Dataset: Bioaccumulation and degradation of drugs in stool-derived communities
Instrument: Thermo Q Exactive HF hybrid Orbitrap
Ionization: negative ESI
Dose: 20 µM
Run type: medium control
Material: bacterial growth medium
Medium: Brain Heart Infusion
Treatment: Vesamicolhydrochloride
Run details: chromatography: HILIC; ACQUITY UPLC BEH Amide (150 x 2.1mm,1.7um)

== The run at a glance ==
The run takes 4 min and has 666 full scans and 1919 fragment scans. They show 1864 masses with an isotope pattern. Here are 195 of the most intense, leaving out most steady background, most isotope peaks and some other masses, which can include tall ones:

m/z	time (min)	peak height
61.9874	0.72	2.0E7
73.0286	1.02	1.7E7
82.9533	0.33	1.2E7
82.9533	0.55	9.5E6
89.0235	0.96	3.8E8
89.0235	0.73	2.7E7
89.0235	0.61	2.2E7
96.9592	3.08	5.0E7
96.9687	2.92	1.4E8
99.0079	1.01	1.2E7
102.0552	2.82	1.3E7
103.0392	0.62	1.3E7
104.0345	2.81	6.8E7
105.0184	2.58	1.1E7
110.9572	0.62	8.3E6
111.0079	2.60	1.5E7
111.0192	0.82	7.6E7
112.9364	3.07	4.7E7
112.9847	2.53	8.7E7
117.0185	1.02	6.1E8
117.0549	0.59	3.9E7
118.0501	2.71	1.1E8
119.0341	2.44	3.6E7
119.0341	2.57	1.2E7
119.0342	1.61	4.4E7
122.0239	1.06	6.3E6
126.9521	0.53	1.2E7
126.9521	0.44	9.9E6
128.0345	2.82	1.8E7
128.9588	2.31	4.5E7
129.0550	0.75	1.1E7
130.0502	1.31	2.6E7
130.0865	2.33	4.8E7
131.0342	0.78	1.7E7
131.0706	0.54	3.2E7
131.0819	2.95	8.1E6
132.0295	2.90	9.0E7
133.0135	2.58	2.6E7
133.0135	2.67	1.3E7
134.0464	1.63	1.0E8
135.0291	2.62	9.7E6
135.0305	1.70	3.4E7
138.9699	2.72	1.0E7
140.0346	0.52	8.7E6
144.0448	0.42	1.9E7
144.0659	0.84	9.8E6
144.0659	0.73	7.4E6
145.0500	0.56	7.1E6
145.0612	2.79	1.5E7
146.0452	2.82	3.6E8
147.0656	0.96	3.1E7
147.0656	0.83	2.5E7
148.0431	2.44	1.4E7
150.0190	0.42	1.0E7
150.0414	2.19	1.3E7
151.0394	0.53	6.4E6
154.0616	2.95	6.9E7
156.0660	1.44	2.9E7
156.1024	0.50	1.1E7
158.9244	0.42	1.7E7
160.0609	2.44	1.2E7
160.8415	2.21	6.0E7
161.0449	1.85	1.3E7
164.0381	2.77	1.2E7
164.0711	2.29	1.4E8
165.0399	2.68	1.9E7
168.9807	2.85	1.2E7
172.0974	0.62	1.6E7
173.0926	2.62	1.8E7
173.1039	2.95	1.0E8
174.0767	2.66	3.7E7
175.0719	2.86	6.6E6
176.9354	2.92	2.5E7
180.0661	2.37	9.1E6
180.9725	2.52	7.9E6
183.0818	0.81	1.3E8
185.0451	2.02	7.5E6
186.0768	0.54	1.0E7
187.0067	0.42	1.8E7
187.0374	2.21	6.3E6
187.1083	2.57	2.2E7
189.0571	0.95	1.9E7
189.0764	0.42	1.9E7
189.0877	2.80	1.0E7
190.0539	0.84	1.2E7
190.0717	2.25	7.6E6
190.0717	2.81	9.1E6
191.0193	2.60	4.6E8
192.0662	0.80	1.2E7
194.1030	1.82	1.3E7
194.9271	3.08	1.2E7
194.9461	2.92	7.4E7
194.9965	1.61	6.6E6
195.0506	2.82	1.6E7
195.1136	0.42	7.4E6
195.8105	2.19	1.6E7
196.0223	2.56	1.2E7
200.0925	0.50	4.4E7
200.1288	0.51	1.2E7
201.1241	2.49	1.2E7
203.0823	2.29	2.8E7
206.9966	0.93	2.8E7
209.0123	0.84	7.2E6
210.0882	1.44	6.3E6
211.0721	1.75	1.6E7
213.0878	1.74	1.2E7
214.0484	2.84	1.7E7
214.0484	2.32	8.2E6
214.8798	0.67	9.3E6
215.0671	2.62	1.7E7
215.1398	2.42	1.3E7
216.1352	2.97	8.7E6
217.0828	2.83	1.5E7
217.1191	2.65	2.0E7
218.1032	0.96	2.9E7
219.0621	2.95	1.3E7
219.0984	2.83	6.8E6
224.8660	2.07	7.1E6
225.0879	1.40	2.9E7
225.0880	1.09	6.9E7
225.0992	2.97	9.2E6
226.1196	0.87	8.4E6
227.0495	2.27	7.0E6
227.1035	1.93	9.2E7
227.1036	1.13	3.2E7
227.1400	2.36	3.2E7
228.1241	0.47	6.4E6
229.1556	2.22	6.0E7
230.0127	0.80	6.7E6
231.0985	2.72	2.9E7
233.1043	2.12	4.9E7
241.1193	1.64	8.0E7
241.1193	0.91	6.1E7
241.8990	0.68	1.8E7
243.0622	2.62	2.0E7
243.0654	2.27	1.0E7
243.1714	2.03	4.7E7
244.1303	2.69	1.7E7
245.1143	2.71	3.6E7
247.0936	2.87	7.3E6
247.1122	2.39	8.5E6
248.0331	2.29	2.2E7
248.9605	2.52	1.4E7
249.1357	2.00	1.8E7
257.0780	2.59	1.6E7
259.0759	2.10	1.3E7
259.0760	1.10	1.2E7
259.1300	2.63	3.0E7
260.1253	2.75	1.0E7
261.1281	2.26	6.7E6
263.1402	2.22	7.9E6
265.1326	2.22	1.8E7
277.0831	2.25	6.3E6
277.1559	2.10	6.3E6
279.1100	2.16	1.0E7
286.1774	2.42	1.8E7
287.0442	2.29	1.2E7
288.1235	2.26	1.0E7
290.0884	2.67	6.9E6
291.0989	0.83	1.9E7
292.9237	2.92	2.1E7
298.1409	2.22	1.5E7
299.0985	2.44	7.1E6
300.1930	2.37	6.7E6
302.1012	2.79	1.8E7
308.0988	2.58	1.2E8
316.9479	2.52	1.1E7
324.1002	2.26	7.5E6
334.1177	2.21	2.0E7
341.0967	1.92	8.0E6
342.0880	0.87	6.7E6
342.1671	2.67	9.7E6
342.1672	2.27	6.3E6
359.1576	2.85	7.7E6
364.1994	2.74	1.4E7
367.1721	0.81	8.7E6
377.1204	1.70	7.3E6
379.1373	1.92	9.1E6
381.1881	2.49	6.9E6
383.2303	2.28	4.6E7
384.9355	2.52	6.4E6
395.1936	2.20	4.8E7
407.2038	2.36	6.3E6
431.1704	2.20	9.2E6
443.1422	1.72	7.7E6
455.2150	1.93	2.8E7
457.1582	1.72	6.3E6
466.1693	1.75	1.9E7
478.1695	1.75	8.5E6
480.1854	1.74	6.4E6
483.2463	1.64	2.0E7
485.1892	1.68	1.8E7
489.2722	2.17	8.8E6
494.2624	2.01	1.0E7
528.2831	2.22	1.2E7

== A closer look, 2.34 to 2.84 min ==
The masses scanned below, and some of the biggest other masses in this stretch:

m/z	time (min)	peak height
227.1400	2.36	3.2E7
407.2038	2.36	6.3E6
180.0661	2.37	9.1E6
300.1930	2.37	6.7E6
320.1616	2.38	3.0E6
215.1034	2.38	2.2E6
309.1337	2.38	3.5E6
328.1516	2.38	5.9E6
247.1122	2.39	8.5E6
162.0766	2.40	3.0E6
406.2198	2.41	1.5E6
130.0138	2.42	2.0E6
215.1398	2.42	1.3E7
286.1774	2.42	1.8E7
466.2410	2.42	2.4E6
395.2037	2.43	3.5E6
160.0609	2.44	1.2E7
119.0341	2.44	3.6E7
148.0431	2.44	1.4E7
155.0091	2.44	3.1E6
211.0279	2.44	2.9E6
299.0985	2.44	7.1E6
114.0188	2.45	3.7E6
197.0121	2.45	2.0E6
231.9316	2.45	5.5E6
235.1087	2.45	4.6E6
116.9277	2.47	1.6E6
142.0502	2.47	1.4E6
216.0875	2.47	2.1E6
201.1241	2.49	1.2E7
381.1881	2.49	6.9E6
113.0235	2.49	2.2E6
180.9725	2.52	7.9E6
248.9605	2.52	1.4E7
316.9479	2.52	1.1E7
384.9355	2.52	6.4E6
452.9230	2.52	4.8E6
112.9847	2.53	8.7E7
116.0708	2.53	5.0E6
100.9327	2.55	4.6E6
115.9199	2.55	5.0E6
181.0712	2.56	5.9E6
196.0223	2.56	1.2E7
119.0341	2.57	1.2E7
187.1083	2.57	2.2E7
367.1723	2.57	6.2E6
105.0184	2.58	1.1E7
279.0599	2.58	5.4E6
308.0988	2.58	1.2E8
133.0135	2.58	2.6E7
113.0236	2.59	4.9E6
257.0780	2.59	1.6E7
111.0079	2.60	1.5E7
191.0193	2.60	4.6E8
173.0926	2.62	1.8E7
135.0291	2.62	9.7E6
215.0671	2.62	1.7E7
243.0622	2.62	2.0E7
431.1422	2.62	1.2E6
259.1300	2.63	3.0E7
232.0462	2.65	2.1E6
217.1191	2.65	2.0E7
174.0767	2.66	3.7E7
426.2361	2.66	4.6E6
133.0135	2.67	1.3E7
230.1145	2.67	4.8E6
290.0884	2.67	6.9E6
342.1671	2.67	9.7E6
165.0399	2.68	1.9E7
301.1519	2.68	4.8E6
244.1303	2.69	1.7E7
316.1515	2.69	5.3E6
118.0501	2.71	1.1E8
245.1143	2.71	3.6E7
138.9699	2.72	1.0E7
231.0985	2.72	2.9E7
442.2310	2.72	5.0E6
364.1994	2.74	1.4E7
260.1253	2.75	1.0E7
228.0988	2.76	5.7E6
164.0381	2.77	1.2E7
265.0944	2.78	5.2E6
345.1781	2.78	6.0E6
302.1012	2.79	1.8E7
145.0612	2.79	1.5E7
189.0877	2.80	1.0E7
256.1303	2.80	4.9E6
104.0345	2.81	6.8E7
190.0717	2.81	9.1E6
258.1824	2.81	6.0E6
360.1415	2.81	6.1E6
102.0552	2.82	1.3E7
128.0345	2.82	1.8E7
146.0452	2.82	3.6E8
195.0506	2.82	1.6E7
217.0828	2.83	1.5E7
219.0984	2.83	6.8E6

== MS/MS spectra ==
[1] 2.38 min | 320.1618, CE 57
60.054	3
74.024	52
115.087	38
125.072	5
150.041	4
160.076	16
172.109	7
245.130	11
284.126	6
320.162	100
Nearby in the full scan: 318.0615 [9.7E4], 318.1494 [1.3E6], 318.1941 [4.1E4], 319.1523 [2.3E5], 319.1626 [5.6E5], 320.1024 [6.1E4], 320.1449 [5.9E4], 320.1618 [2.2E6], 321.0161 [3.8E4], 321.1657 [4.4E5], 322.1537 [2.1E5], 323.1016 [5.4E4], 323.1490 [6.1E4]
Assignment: Ion formula C16H22N3O4-; adduct and structure open. Estimated probability 1.00. Likely class: Polypeptides.
Assigned peaks: m/z 74.024 C2H4NO2-; m/z 115.087 C5H11N2O-; m/z 125.072 C6H9N2O-; m/z 160.076 C10H10NO-; m/z 172.109 C7H14N3O2-; m/z 245.130 C14H17N2O2- (C2H5NO2 lost); m/z 320.162 C16H22N3O4- precursor

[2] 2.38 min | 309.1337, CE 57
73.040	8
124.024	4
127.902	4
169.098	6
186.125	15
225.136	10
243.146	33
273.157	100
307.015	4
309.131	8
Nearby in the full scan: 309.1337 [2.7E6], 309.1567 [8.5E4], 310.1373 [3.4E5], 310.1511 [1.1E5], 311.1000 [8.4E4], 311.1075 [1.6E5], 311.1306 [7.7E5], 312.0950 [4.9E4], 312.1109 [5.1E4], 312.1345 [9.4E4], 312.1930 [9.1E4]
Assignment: Likely formula C11H22N4O4 ([M+Cl]-, ion C11H22ClN4O4-). Estimated probability 0.71.
Assigned peaks: m/z 73.040 C2H5N2O-; m/z 169.098 C8H13N2O2-; m/z 243.146 C10H19N4O3- (CH3ClO lost); m/z 273.157 C11H21N4O4- (HCl lost); m/z 309.131 C11H22ClN4O4- precursor
Chance of each structure for C11H22N4O4 [M+Cl]-: 15% CC(C)CC(NC(=O)C(N)CO)C(=O)NCC(N)=O; 6% CCC(C)C(NC(=O)C(N)CO)C(=O)NCC(N)=O (in silico); 79% not listed

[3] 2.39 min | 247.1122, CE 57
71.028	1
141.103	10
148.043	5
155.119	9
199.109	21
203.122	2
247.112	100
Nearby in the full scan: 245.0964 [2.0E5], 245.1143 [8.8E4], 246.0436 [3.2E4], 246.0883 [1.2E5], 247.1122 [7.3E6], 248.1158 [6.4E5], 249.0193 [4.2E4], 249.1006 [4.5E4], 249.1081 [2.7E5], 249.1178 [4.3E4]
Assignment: [M-H]- of C10H20N2O3S; probably CSCCC(NC(=O)C(N)C(C)C)C(=O)O or a near isomer. Estimated probability 0.84. Likely class: Carboxylic acids and derivatives.
Assigned peaks: m/z 141.103 C7H13N2O-; m/z 148.043 C5H10NO2S- (C5H9NO lost); m/z 155.119 C8H15N2O- (C2H4O2S lost); m/z 199.109 C9H15N2O3- (CH4S lost); m/z 203.122 C9H19N2OS- (CO2 lost); m/z 247.112 C10H19N2O3S- precursor

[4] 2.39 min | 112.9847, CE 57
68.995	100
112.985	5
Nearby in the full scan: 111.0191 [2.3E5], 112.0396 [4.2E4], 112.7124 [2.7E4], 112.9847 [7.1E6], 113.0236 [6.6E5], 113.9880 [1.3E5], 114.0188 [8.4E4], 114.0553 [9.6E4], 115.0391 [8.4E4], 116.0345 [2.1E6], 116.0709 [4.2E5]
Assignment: [M-H]- of C2HF3O2, probably Trifluoroacetic acid, O=C(O)C(F)(F)F. Estimated probability 0.82. Likely class: Carboxylic acids and derivatives.
Assigned peaks: m/z 68.995 CF3- (CO2 lost); m/z 112.985 C2F3O2- precursor
Chance of each structure for C2HF3O2 [M-H]-: 82% Trifluoroacetic acid, O=C(O)C(F)(F)F; 18% not listed

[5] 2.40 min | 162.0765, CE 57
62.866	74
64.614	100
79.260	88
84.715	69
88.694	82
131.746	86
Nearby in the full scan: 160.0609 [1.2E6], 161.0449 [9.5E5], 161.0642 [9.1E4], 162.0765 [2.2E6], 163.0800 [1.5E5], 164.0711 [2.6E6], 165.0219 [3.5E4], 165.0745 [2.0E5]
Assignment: Tentative composition C6H12NO4-. Another ion of the same compound would help confirm this. Some main peaks are unassigned, so the spectrum may be mixed.

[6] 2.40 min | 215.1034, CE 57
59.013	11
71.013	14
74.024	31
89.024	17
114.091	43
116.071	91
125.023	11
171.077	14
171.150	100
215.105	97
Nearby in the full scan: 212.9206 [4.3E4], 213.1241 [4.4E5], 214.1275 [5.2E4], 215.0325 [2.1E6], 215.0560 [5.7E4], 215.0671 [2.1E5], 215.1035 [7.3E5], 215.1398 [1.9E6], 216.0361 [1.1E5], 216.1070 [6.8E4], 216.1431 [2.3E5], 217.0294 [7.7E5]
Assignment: Likely formula C9H16N2O4 ([M-H]-, ion C9H15N2O4-). Estimated probability 0.91. Likely class: Carboxylic acids and derivatives. The spectrum may be mixed.
Assigned peaks: m/z 59.013 C2H3O2-; m/z 71.013 C3H3O2-; m/z 74.024 C2H4NO2-; m/z 89.024 C3H5O3-; m/z 114.091 C6H12NO-; m/z 116.071 C5H10NO2- (C4H5NO2 lost); m/z 125.023 C6H5O3- (C3H10N2O lost); m/z 171.077 C7H11N2O3- (C2H4O lost)

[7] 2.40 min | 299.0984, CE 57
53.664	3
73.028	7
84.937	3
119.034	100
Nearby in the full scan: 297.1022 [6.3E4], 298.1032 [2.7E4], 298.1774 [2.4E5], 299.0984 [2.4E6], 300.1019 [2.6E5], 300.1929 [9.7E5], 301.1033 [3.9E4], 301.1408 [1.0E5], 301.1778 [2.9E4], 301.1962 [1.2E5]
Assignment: Tentative composition C10H19O10-. Estimated probability 0.54.
Assigned peaks: m/z 73.028 C3H5O2-; m/z 119.034 C4H7O4-

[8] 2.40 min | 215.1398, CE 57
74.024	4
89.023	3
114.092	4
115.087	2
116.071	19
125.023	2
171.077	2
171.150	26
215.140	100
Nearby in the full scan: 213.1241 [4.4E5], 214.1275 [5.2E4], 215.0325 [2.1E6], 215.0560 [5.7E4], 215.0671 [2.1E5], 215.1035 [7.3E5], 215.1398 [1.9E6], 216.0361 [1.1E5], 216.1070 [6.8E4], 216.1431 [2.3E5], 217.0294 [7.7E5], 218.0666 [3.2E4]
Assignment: [M-H]- of C10H20N2O3; a weak lead is Valylvaline, CC(C)C(N)C(=O)NC(C(=O)O)C(C)C or something close to it. Estimated probability 0.54. Likely class: Carboxylic acids and derivatives. The spectrum may be mixed.
Assigned peaks: m/z 74.024 C2H4NO2-; m/z 89.023 C3H5O3-; m/z 114.092 C6H12NO-; m/z 115.087 C5H11N2O-; m/z 116.071 C5H10NO2- (C5H9NO lost); m/z 171.077 C7H11N2O3- (C3H8 lost); m/z 171.150 C9H19N2O- (CO2 lost); m/z 215.140 C10H19N2O3- precursor

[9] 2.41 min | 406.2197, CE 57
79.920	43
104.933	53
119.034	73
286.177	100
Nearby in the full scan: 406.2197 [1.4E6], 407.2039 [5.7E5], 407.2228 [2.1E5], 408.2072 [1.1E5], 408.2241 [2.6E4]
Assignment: Tentative composition C15H37NO9P-. A better scan would help confirm this. Estimated probability 0.79.
Assigned peaks: m/z 119.034 C4H7O4-; m/z 286.177 C11H29NO5P-

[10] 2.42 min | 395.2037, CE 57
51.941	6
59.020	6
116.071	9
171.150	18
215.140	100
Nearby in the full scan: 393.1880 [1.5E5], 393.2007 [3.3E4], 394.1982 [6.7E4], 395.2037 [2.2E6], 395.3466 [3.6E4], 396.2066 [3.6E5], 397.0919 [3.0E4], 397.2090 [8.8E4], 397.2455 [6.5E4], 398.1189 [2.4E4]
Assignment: Mass differences fit C6H12O6 to 215.140. Ranked ion formulas (unconfirmed): C16H31N2O9-, score 0.12. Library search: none.

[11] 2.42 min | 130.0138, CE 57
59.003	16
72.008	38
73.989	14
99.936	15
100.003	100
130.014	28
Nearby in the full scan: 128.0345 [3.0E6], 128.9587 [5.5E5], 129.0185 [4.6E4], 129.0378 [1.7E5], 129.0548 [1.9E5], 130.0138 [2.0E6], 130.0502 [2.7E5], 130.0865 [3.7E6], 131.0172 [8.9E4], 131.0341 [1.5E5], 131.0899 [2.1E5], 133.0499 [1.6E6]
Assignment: Likely formula C4H5NO4 ([M-H]-, ion C4H4NO4-). Estimated probability 0.74. The spectrum may be mixed.
Assigned peaks: m/z 72.008 C2H2NO2- (C2H2O2 lost); m/z 73.989 CNO3- (C3H4O lost); m/z 100.003 C3H2NO3- (CH2O lost); m/z 130.014 C4H4NO4- precursor
Chance of each structure for C4H5NO4 [M-H]-: 8% 1,5,2-dioxazepane-4,6-dione, O=C1CNOCC(=O)O1; 3% 4-hydroxymorpholine-2,5-dione, O=C1CN(O)C(=O)CO1; 89% not listed

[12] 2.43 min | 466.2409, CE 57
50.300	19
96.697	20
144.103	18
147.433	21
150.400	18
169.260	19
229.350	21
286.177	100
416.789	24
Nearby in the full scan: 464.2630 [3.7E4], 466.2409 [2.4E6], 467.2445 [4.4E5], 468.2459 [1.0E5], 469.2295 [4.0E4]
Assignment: Tentative composition C17H41NO11P-. Another ion of the same compound would help confirm this. Some main peaks are unassigned, so the spectrum may be mixed.

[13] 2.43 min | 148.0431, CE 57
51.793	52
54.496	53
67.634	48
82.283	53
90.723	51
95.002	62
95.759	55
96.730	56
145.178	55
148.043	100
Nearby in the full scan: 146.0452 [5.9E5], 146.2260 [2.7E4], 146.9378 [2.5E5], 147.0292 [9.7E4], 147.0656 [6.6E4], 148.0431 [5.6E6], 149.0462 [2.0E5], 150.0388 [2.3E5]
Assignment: Tentative composition C5H10NO2S-. A better scan would help confirm this. Some main peaks are unassigned, so the spectrum may be mixed.

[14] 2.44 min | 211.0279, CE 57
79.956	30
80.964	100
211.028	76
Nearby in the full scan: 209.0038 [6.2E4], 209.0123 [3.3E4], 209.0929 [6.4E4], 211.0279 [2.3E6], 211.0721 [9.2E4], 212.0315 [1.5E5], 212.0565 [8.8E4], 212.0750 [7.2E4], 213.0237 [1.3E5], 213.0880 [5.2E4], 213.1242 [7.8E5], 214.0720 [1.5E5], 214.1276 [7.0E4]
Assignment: Likely formula C6H12O6S ([M-H]-, ion C6H11O6S-). Estimated probability 0.81.
Assigned peaks: m/z 80.964 HO3S-; m/z 211.028 C6H11O6S- precursor

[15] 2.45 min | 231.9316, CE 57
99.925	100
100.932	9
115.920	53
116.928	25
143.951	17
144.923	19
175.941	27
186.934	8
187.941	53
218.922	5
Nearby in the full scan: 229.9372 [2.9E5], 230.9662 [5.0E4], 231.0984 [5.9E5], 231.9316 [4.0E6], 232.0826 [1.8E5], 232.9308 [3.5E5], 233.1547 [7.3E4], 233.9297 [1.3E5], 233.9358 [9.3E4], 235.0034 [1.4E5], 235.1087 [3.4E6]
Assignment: Likely inorganic or metal-containing ion. Estimated probability 0.80.

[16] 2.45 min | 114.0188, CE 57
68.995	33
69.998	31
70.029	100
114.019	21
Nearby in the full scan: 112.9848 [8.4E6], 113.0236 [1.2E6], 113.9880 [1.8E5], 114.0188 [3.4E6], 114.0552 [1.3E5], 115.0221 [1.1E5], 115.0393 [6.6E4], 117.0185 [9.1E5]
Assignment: Likely formula C4H5NO3 ([M-H]-, ion C4H4NO3-). Estimated probability 0.81.
Assigned peaks: m/z 70.029 C3H4NO- (CO2 lost); m/z 114.019 C4H4NO3- precursor
Chance of each structure for C4H5NO3 [M-H]-: 37% Maleamic acid, NC(=O)C=CC(=O)O; 5% 4-hydroxyiminobut-2-enoic acid, O=C(O)C=CC=NO; 5% 4-oxoazetidine-2-carboxylic acid, O=C1CC(C(=O)O)N1; 53% not listed

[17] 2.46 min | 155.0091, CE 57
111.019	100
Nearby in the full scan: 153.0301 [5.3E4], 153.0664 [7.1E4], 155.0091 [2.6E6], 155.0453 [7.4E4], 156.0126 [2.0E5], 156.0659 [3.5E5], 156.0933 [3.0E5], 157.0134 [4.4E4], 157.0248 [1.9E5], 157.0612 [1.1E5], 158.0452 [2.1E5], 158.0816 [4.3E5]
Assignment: [M-H]- of C5H4N2O4, probably Orotic acid, O=C(O)c1cc(O)nc(O)n1. Estimated probability 0.73.
Assigned peaks: m/z 111.019 C4H3N2O2- (CO2 lost)
Chance of each structure for C5H4N2O4 [M-H]-: 73% Orotic acid, O=C(O)c1cc(O)nc(O)n1; 27% not listed

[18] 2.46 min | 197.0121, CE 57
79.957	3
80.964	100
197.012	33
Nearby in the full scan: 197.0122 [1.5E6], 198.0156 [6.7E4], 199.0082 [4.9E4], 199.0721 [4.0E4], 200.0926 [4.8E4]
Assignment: Likely formula C5H10O6S ([M-H]-, ion C5H9O6S-). Estimated probability 0.77.
Assigned peaks: m/z 80.964 HO3S-; m/z 197.012 C5H9O6S- precursor

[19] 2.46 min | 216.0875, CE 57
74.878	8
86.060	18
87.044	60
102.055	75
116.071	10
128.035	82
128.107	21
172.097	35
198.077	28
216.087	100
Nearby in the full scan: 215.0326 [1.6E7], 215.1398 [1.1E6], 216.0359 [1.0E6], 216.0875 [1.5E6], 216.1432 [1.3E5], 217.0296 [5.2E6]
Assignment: [M-H]- of C9H15NO5, probably 2-(butanoylamino)pentanedioic acid, CCCC(=O)NC(CCC(=O)O)C(=O)O. Estimated probability 0.72. Likely class: Carboxylic acids and derivatives.
Assigned peaks: m/z 86.060 C4H8NO- from *NC(=O)CCC; m/z 87.044 C4H7O2-; m/z 102.055 C4H8NO2-; m/z 116.071 C5H10NO2-; m/z 128.035 C5H6NO3- (C4H8O2 lost); m/z 128.107 C7H14NO- (C2O4 lost); m/z 172.097 C8H14NO3- (CO2 lost); m/z 198.077 C9H12NO4- (H2O lost); m/z 216.087 C9H14NO5- precursor
Chance of each structure for C9H15NO5 [M-H]-: 72% 2-(butanoylamino)pentanedioic acid, CCCC(=O)NC(CCC(=O)O)C(=O)O; 5% 2-(2-methylpropanoylamino)pentanedioic acid, CC(C)C(=O)NC(CCC(=O)O)C(=O)O (in silico); 23% not listed

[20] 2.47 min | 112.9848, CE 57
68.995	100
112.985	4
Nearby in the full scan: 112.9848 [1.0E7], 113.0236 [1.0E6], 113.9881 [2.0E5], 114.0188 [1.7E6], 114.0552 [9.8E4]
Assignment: [M-H]- of C2HF3O2, probably Trifluoroacetic acid, O=C(O)C(F)(F)F. Estimated probability 0.77. Likely class: Carboxylic acids and derivatives. A better scan would help confirm this.
Assigned peaks: m/z 68.995 CF3- (CO2 lost); m/z 112.985 C2F3O2- precursor
Chance of each structure for C2HF3O2 [M-H]-: 77% Trifluoroacetic acid, O=C(O)C(F)(F)F; 23% not listed

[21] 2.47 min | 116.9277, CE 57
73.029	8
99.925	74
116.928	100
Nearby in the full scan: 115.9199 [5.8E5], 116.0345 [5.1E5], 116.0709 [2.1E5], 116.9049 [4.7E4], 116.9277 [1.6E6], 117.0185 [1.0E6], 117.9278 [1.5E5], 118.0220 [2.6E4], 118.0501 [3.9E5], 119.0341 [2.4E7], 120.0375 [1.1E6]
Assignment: Likely inorganic or metal-containing ion. Estimated probability 0.65.

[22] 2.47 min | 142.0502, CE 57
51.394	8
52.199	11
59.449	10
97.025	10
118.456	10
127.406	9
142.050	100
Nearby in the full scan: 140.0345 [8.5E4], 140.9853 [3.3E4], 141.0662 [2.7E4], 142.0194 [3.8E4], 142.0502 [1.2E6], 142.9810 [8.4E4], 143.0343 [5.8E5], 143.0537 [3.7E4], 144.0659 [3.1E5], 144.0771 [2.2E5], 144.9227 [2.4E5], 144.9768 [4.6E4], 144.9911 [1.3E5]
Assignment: Tentative composition C6H8NO3-. Another ion of the same compound would help confirm this.

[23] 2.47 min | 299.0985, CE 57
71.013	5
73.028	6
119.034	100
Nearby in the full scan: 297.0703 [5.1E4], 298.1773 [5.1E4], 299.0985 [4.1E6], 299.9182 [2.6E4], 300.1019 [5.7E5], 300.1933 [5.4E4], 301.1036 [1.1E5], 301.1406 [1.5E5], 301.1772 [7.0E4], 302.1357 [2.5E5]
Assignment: Tentative composition C10H19O10-. Another ion of the same compound would help confirm this. Estimated probability 0.85.
Assigned peaks: m/z 71.013 C3H3O2-; m/z 73.028 C3H5O2-; m/z 119.034 C4H7O4-

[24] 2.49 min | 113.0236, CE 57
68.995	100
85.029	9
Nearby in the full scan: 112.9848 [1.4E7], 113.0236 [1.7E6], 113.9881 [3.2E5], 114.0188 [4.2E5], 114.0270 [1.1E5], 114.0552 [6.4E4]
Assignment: Likely formula C5H6O3 ([M-H]-, ion C5H5O3-). Some main peaks are unassigned, so the spectrum may be mixed. The spectrum may be mixed.

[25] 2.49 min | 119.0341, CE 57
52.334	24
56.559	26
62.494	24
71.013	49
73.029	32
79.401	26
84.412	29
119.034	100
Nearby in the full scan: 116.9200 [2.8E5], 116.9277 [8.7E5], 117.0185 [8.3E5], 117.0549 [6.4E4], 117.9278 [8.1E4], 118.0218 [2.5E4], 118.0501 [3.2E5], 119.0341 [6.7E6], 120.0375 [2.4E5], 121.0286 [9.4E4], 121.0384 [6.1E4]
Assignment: Ion formula C4H7O4-; adduct and structure open.

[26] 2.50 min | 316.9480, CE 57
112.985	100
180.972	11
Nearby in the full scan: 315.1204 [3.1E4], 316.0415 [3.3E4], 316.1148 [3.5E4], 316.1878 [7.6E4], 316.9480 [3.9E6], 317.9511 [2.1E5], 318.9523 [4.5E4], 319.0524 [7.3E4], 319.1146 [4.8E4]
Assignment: Reads as salt cluster ion (C5HO6F6Na2-). Estimated probability 0.95.

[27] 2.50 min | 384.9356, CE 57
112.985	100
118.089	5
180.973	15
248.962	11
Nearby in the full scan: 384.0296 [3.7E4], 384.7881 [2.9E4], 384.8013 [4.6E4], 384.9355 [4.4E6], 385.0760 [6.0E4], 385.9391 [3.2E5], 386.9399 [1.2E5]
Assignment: Reads as salt cluster ion (C6O6F9Na2-). Estimated probability 0.96.

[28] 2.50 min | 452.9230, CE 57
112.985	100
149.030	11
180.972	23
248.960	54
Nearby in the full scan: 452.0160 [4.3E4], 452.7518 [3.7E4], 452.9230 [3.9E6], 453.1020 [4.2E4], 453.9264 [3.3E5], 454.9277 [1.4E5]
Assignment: Likely inorganic or metal-containing ion. Estimated probability 0.80.

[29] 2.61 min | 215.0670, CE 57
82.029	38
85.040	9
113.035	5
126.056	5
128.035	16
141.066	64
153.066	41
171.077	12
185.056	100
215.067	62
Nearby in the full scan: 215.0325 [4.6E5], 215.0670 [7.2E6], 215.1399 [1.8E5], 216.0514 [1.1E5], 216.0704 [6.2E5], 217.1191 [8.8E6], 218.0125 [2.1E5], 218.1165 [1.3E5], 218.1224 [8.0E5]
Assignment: Ion formula C8H11N2O5-; adduct and structure open. Estimated probability 1.00. Likely class: Carboxylic acids and derivatives.
Assigned peaks: m/z 82.029 C4H4NO-; m/z 85.040 C3H5N2O-; m/z 113.035 C4H5N2O2-; m/z 126.056 C6H8NO2- (C2H3NO3 lost); m/z 128.035 C5H6NO3- (C3H5NO2 lost); m/z 141.066 C6H9N2O2- (C2H2O3 lost); m/z 153.066 C7H9N2O2- (CH2O3 lost); m/z 171.077 C7H11N2O3- (CO2 lost); m/z 185.056 C7H9N2O4- (CH2O lost); m/z 215.067 C8H11N2O5- precursor

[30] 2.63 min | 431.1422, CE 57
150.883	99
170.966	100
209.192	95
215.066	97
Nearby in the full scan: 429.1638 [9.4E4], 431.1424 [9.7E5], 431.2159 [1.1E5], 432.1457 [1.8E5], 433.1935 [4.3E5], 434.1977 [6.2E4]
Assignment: Ion formula C16H23N4O10-; adduct and structure open. Estimated probability 0.98. Likely class: Carboxylic acids and derivatives. Another ion of the same compound would help confirm this.
Assigned peaks: m/z 215.066 C8H11N2O5-

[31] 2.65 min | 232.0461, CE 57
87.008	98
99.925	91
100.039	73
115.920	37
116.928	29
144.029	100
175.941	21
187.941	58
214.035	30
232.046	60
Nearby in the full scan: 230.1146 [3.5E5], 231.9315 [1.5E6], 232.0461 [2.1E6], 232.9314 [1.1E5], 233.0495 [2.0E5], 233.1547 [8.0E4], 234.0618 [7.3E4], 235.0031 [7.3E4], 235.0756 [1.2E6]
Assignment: Likely formula C8H11NO7 ([M-H]-, ion C8H10NO7-). Estimated probability 0.98.
Assigned peaks: m/z 87.008 C3H3O3-; m/z 100.039 C4H6NO2-; m/z 144.029 C5H6NO4- (C3H4O3 lost); m/z 214.035 C8H8NO6- (H2O lost); m/z 232.046 C8H10NO7- precursor

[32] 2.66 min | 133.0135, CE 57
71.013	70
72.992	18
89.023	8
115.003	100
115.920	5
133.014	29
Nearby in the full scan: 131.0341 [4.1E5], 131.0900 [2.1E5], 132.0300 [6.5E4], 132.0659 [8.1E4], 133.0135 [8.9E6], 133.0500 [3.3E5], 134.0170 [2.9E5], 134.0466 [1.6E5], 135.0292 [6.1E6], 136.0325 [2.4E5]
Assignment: Ion formula C4H5O5-; adduct and structure open. Estimated probability 0.92.
Assigned peaks: m/z 71.013 C3H3O2- (CH2O3 lost); m/z 72.992 C2HO3- (C2H4O2 lost); m/z 89.023 C3H5O3- (CO2 lost); m/z 115.003 C4H3O4- (H2O lost); m/z 133.014 C4H5O5- precursor

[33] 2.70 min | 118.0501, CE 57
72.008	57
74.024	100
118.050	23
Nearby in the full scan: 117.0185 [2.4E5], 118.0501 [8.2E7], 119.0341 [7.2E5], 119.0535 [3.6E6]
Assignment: Likely formula C4H9NO3 ([M-H]-, ion C4H8NO3-). Estimated probability 0.91.
Assigned peaks: m/z 72.008 C2H2NO2- (C2H6O lost); m/z 74.024 C2H4NO2- (C2H4O lost); m/z 118.050 C4H8NO3- precursor

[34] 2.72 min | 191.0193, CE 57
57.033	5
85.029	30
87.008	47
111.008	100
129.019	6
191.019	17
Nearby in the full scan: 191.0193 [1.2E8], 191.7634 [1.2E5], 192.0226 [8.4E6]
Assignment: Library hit: Citric acid; C6H8O7; [M-H]-; OC(=O)CC(O)(CC(=O)O)C(=O)O. Stereochemistry is not determined. Compound class: Organic acids and derivatives / Carboxylic acids and derivatives.
Assigned peaks: m/z 57.033 C3H5O-; m/z 85.029 C4H5O2-; m/z 87.008 C3H3O3-; m/z 111.008 C5H3O3- (CH4O4 lost); m/z 129.019 C5H5O4- (CH2O3 lost); m/z 191.019 C6H7O7- precursor

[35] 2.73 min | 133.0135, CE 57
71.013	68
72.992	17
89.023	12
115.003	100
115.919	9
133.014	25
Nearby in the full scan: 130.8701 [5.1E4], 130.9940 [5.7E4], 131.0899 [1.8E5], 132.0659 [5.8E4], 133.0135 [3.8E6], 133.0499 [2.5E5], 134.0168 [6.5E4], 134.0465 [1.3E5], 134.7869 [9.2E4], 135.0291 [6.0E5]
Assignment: Ion formula C4H5O5-; adduct and structure open. Estimated probability 0.92.
Assigned peaks: m/z 71.013 C3H3O2- (CH2O3 lost); m/z 72.992 C2HO3- (C2H4O2 lost); m/z 89.023 C3H5O3- (CO2 lost); m/z 115.003 C4H3O4- (H2O lost); m/z 133.014 C4H5O5- precursor

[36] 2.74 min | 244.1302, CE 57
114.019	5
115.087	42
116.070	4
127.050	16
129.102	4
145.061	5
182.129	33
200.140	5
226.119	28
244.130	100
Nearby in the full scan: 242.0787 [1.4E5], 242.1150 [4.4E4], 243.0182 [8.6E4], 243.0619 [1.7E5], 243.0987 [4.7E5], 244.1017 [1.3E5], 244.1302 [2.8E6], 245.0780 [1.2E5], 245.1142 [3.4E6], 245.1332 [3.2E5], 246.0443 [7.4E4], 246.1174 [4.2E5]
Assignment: Ion formula C10H18N3O4-; adduct and structure open. Estimated probability 1.00. Likely class: Carboxylic acids and derivatives.
Assigned peaks: m/z 114.019 C4H4NO3-; m/z 115.087 C5H11N2O-; m/z 116.070 C5H10NO2-; m/z 127.050 C5H7N2O2-; m/z 129.102 C6H13N2O-; m/z 145.061 C5H9N2O3- (C5H9NO lost); m/z 182.129 C9H16N3O- (CH2O3 lost); m/z 200.140 C9H18N3O2- (CO2 lost); m/z 226.119 C10H16N3O3- (H2O lost); m/z 244.130 C10H18N3O4- precursor

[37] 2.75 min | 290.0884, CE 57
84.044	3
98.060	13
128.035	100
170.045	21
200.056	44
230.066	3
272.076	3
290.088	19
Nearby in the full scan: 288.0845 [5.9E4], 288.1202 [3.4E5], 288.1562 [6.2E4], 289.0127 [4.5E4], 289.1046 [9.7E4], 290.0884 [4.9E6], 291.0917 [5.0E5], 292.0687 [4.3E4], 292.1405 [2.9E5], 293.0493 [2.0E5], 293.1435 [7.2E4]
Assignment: Likely formula C11H17NO8 ([M-H]-, ion C11H16NO8-). Estimated probability 0.99. Likely class: Carboxylic acids and derivatives.
Assigned peaks: m/z 98.060 C5H8NO-; m/z 128.035 C5H6NO3-; m/z 170.045 C7H8NO4-; m/z 200.056 C8H10NO5- (C3H6O3 lost); m/z 290.088 C11H16NO8- precursor

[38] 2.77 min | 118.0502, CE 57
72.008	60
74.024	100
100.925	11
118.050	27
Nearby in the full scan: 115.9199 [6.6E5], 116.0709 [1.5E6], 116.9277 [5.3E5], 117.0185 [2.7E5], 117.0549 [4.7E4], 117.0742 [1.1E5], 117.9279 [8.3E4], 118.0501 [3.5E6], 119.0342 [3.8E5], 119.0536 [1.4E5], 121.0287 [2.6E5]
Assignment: C4H9NO3, seen as [M-H]-; assigned to threonine, CC(O)C(N)C(=O)O. Estimated probability 0.93. Likely class: Carboxylic acids and derivatives.
Assigned peaks: m/z 72.008 C2H2NO2- (C2H6O lost); m/z 74.024 C2H4NO2- glycinate; m/z 118.050 C4H8NO3- precursor
Chance of each structure for C4H9NO3 [M-H]-: 93% threonine, CC(O)C(N)C(=O)O; 7% not listed

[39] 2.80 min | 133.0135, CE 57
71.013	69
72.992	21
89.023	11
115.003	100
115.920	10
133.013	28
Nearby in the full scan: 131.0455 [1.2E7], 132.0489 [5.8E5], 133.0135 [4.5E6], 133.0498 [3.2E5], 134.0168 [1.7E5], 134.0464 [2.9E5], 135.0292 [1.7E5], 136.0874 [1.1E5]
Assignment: Ion formula C4H5O5-; adduct and structure open. Estimated probability 0.92.
Assigned peaks: m/z 71.013 C3H3O2- (CH2O3 lost); m/z 72.992 C2HO3- (C2H4O2 lost); m/z 89.023 C3H5O3- (CO2 lost); m/z 115.003 C4H3O4- (H2O lost); m/z 133.013 C4H5O5- precursor

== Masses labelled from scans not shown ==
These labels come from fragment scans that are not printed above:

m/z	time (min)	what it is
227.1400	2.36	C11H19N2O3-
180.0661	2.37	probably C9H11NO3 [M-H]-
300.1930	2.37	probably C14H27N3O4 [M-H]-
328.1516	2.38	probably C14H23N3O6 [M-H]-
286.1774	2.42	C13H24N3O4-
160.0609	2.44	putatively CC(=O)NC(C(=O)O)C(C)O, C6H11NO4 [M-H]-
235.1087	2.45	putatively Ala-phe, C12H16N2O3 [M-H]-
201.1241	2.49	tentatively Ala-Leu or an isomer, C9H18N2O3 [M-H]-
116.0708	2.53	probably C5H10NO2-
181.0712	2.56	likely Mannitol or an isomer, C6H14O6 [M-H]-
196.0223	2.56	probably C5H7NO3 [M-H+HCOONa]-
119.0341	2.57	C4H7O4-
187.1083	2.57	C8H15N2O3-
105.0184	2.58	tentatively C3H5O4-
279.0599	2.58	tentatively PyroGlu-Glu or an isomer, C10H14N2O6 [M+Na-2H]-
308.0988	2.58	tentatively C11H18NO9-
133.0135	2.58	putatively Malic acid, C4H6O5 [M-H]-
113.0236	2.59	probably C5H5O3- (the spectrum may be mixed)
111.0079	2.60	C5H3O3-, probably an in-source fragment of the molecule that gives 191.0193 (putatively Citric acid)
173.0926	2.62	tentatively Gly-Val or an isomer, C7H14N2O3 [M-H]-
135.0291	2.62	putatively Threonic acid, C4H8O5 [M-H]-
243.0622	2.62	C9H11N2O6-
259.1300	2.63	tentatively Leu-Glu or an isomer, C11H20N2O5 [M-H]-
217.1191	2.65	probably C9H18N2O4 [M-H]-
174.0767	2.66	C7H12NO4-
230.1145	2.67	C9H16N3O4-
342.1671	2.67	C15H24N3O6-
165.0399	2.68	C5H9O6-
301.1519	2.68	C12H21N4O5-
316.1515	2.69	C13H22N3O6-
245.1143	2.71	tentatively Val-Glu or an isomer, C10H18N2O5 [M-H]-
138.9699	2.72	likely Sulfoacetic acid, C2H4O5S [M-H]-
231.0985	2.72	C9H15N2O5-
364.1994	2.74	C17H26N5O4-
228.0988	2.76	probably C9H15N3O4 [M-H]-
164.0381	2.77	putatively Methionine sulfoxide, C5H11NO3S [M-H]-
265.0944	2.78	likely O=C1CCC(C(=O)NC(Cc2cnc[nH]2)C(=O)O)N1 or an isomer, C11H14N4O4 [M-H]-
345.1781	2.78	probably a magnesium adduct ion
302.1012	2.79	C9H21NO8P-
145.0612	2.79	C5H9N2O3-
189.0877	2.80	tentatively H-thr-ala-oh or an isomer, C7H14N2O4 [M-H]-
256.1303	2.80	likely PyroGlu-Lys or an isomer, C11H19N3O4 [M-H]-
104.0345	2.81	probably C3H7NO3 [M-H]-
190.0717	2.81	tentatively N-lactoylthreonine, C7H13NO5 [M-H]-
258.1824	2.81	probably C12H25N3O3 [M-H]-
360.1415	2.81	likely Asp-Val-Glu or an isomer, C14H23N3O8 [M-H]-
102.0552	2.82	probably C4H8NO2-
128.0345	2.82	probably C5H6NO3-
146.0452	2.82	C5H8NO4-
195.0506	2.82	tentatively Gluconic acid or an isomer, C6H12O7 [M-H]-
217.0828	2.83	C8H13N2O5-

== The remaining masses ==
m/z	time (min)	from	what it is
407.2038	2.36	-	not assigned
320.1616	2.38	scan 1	C16H22N3O4-
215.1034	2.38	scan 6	probably C9H16N2O4 [M-H]- (the spectrum may be mixed)
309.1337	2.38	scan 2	probably C11H22N4O4 [M+Cl]-
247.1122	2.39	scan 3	likely CSCCC(NC(=O)C(N)C(C)C)C(=O)O or an isomer, C10H20N2O3S [M-H]-
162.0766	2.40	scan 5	tentatively C6H12NO4- (the spectrum may be mixed)
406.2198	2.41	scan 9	tentatively C15H37NO9P-
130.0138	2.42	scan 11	probably C4H5NO4 [M-H]- (the spectrum may be mixed)
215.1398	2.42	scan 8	tentatively Valylvaline or an isomer, C10H20N2O3 [M-H]- (the spectrum may be mixed)
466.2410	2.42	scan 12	tentatively C17H41NO11P- (the spectrum may be mixed)
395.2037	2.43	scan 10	not assigned
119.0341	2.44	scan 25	probably C4H7O4-
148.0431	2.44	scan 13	tentatively C5H10NO2S- (the spectrum may be mixed)
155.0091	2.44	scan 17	likely Orotic acid, C5H4N2O4 [M-H]-
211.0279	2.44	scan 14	probably C6H12O6S [M-H]-
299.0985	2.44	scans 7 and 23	tentatively C10H19O10-
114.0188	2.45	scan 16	probably C4H5NO3 [M-H]-
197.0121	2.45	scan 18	probably C5H10O6S [M-H]-
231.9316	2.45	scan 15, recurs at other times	probably an inorganic or metal-containing ion (perhaps background, or a peak's tail)
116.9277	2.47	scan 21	probably an inorganic or metal-containing ion
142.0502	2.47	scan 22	tentatively C6H8NO3-
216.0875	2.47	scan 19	likely 2-(butanoylamino)pentanedioic acid, C9H15NO5 [M-H]-
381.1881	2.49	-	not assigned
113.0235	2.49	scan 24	probably C5H6O3 [M-H]- (the spectrum may be mixed)
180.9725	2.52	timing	probably [M-H+HCOONa]- of the molecule that gives 112.9847 (likely Trifluoroacetic acid), usually a lab contaminant
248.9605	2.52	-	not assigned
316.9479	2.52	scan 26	probably a salt cluster ion
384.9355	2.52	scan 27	probably a salt cluster ion
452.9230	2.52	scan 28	probably an inorganic or metal-containing ion
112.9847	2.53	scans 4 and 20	likely Trifluoroacetic acid, C2HF3O2 [M-H]-, usually a lab contaminant
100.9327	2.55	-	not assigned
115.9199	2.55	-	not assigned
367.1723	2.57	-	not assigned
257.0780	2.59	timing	probably [M-H]- of the molecule that gives 279.0599 (tentatively PyroGlu-Glu or an isomer)
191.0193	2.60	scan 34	putatively Citric acid, C6H8O7 [M-H]-
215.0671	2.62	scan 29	C8H11N2O5-
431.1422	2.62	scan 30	probably C16H23N4O10-
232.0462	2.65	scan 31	probably C8H11NO7 [M-H]-
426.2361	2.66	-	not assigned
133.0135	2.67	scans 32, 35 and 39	C4H5O5-
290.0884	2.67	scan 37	probably C11H17NO8 [M-H]-
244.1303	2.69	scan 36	C10H18N3O4-
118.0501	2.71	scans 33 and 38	threonine, C4H9NO3 [M-H]-
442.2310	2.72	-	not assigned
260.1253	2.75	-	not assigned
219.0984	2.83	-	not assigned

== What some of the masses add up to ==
- At 2.53 min, 2 masses probably come from one molecule, likely Trifluoroacetic acid (C2HF3O2), usually a lab contaminant: 112.9847 [M-H]- and 180.9725 [M-H+HCOONa]-.
- At 2.58 min, 2 masses probably come from one molecule, tentatively PyroGlu-Glu or an isomer (C10H14N2O6): 279.0599 [M+Na-2H]- and 257.0780 [M-H]-.
- At 2.60 min, 2 masses probably come from one molecule, putatively Citric acid (C6H8O7): 191.0193 [M-H]- and 111.0079 fragment.